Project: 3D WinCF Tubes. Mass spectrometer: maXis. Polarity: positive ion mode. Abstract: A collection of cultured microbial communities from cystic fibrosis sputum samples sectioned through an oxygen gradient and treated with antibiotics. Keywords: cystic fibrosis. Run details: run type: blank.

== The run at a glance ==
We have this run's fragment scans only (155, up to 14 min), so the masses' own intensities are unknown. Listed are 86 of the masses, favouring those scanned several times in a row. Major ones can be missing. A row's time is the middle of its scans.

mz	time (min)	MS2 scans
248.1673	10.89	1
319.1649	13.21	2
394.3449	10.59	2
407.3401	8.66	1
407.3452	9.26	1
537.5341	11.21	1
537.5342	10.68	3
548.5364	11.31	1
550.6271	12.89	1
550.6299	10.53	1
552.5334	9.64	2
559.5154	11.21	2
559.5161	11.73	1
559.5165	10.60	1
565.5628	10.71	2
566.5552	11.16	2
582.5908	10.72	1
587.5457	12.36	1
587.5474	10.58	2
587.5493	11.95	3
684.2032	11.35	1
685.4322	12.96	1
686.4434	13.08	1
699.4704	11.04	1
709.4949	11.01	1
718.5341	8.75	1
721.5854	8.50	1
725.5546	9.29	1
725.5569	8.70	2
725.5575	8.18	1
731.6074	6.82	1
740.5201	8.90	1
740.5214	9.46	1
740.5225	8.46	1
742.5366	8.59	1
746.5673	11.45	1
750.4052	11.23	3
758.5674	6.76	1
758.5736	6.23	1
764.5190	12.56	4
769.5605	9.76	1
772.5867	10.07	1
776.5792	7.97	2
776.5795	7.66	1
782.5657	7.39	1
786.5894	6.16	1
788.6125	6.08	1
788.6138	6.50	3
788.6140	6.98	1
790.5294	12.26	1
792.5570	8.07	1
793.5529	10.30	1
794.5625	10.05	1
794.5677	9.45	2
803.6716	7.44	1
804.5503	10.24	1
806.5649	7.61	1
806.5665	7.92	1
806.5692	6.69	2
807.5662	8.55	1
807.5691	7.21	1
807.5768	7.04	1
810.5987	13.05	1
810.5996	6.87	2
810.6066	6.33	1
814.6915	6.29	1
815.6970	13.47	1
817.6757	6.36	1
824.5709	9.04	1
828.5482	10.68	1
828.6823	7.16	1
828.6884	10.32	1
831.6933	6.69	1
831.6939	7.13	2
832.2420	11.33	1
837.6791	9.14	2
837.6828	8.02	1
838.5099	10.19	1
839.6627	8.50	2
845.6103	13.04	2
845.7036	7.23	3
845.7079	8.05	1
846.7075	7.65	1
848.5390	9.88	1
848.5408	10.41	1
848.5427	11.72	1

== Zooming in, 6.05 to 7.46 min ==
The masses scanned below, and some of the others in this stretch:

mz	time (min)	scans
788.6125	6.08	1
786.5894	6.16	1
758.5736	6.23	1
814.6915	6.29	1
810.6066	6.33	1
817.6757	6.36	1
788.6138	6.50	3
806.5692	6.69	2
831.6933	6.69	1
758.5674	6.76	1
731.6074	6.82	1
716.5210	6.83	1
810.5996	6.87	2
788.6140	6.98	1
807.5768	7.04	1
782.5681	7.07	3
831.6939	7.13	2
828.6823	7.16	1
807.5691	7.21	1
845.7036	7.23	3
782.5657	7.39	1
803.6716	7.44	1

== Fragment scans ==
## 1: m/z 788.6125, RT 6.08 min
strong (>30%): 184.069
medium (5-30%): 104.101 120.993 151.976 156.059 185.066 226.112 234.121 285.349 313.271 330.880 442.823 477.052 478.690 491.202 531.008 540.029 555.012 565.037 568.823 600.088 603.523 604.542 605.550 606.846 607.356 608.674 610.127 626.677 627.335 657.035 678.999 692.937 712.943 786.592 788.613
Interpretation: Best ion formula, uncertain: C44H87NO8P+.

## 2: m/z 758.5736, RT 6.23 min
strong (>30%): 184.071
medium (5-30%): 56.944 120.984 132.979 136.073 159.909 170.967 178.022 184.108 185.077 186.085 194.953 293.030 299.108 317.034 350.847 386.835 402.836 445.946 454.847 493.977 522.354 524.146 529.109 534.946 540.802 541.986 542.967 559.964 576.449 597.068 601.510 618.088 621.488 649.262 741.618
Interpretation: The ion is C42H81NO8P+. This scan alone may not settle the call.

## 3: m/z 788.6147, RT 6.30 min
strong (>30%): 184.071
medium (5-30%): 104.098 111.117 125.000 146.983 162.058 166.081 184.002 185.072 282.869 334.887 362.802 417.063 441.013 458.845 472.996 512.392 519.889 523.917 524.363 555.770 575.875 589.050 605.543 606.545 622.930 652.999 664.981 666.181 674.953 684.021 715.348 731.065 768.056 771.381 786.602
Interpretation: Likely formula C44H86NO8P ([M+H]+, ion C44H87NO8P+).
Fragment ions:
111.117: C8H15+
125.000: C2H6O4P+
146.983: C4H4O4P+
606.545: C38H72NO4+

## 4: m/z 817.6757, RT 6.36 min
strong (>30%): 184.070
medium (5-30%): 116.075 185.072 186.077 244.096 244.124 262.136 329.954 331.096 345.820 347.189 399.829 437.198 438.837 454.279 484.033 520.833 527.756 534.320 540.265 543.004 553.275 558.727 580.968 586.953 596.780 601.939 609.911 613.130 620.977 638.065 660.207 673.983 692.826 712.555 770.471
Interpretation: Best ion formula, uncertain: C46H94N2O7P+. This scan alone may not settle the call.

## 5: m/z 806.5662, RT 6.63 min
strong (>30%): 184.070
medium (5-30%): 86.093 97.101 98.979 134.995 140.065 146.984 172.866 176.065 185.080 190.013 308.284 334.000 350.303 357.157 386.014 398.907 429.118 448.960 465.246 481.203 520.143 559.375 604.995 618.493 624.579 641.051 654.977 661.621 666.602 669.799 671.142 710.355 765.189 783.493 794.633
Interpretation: Best ion formula, uncertain: C46H81NO8P+.

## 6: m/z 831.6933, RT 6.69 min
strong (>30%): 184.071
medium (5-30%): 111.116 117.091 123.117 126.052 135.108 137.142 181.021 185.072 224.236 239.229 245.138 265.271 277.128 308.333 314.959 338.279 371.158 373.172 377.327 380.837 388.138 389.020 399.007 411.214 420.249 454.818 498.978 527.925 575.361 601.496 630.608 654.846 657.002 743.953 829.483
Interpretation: A weak lead: SM 42:0;O4, C47H97N2O8P, [M+H-H2O]+.
Fragment ions:
111.116: C8H15+
117.091: C6H13O2+
123.117: C9H15+
224.236: C15H30N+
338.279: C17H41NO3P+
601.496: C35H70O5P+

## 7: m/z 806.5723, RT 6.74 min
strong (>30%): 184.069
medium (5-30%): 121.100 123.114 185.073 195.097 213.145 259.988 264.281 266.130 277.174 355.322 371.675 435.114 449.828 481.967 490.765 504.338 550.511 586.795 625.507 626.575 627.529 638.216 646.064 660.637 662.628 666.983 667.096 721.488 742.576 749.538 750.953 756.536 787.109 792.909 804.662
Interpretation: Best ion formula, uncertain: C46H81NO8P+.

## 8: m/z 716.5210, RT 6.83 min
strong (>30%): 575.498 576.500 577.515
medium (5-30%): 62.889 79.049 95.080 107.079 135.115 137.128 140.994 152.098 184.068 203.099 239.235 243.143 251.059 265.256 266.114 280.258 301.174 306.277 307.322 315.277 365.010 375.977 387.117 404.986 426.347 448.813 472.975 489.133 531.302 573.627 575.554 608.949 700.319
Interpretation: Best ion formula, uncertain: C39H75NO8P+. Class: Glycerophospholipids.
Fragment ions:
135.115: C10H15+
140.994: C2H6O5P+
239.235: C16H31O+
266.114: C10H21NO5P+
301.174: C12H30O6P+
306.277: C20H36NO+
531.302: C27H48O8P+
575.498: C37H67O4+
576.500: C36H66NO4+
577.515: C37H69O4+

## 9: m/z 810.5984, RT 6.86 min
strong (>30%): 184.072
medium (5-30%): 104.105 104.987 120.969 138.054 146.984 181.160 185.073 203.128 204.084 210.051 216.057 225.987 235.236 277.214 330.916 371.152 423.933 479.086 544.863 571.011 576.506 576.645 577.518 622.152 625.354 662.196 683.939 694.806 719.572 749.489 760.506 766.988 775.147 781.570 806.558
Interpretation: Likely formula C46H84NO8P ([M+H]+, ion C46H85NO8P+). Class: Glycerophospholipids.
Fragment ions:
120.969: C2H2O4P+
138.054: C7H8NO2+
146.984: C4H4O4P+
203.128: C10H19O4+
210.051: C6H13NO5P+
277.214: C18H29O2+
576.506: C33H71NO4P+
576.645: C40H82N+
577.518: C37H69O4+
719.572: C44H80O5P+ loss of C2H5NO3
781.570: C45H82O8P+ loss of CH3N

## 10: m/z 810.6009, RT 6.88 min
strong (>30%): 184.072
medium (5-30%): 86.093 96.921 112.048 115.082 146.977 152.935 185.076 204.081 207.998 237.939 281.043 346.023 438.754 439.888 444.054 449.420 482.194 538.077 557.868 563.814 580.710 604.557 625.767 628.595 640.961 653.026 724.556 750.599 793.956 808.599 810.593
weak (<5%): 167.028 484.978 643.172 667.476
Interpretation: Probably PC 38:4, C46H84NO8P, as [M+H]+.
Fragment ions:
204.081: C15H10N+
724.556: C42H79NO6P+ loss of C4H6O2
810.593: precursor

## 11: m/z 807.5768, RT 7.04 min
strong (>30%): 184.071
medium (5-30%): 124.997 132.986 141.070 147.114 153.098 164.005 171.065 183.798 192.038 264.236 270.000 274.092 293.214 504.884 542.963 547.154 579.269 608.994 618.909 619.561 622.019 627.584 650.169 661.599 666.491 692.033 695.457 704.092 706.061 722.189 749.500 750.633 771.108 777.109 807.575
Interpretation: A weak lead: PC 38:6, C46H80NO8P, [M+H]+. The selected precursor is its M+1 isotope peak.

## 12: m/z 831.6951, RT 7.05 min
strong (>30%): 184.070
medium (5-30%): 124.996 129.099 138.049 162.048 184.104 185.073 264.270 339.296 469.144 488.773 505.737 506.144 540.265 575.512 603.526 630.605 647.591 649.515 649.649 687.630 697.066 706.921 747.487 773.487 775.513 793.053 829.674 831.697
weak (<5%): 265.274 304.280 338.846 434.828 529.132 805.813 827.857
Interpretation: Best ion formula, uncertain: C47H96N2O7P+.

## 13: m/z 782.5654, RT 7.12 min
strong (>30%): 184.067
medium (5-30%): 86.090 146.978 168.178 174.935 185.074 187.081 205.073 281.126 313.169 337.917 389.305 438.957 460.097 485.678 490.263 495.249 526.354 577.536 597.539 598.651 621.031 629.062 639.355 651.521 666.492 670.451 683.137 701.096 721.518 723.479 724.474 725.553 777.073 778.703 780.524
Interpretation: Best ion formula, uncertain: C44H81NO8P+. Much of the strong signal is not assigned to this ion.

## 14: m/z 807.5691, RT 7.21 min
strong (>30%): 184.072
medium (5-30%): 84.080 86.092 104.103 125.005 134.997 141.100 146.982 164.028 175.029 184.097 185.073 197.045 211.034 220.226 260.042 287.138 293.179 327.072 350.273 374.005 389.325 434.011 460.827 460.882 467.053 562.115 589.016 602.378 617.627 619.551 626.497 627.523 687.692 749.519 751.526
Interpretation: A weak lead: PC 38:6, C46H80NO8P, [M+H]+. The selected precursor is its M+1 isotope peak.

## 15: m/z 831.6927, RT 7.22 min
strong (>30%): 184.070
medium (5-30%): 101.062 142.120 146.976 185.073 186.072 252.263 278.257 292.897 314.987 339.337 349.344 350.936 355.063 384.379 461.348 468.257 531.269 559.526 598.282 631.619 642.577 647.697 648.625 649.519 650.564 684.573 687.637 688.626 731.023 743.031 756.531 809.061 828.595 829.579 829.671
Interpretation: Best ion formula, uncertain: C47H96N2O7P+.

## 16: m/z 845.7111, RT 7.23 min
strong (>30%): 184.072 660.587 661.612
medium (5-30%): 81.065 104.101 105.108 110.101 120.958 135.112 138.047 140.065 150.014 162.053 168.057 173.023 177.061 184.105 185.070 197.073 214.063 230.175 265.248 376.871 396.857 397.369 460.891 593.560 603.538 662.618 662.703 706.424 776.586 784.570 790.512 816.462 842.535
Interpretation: A weak lead: PC O-40:2, C48H94NO7P, [M+NH4]+.

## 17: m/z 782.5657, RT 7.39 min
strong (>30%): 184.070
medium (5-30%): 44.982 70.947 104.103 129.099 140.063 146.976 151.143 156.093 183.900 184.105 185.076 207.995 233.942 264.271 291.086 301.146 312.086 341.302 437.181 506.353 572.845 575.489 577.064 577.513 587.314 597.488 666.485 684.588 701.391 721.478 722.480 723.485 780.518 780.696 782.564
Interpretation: Best ion formula, uncertain: C44H81NO8P+. This scan alone may not settle the call.

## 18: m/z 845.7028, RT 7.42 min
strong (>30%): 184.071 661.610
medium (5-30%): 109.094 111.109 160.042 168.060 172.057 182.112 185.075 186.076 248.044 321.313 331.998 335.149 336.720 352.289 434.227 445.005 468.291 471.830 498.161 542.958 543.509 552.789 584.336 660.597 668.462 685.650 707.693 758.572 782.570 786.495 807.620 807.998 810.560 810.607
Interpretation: A weak lead: PC O-40:2, C48H94NO7P, [M+NH4]+. This scan alone may not settle the call.
Fragment ions:
321.313: C22H41O+
434.227: C20H37NO7P+
543.509: C32H67N2O4+

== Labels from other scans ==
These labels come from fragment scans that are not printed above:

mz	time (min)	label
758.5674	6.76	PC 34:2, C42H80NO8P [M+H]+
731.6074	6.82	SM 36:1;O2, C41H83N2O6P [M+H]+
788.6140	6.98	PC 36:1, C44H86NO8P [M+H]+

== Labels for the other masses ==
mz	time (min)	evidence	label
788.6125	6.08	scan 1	tentatively C44H87NO8P+
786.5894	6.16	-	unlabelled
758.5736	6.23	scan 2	probably C42H81NO8P+
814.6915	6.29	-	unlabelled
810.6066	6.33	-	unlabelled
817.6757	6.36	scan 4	tentatively C46H94N2O7P+
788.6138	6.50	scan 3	probably C44H86NO8P [M+H]+
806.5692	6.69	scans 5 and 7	tentatively C46H81NO8P+
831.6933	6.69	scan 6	tentatively SM 42:0;O4, C47H97N2O8P [M+H-H2O]+
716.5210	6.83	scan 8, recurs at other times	tentatively C39H75NO8P+ (perhaps background, or a peak's tail)
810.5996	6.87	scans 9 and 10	likely PC 38:4, C46H84NO8P [M+H]+
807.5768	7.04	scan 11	perhaps an isotope peak of C46H81NO8P+
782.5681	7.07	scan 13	tentatively C44H81NO8P+ (the spectrum may be mixed)
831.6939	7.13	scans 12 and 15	tentatively C47H96N2O7P+
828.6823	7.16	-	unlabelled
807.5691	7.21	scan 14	perhaps an isotope peak of C46H81NO8P+
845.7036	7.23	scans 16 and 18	tentatively PC O-40:2, C48H94NO7P [M+NH4]+
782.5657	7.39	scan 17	tentatively C44H81NO8P+
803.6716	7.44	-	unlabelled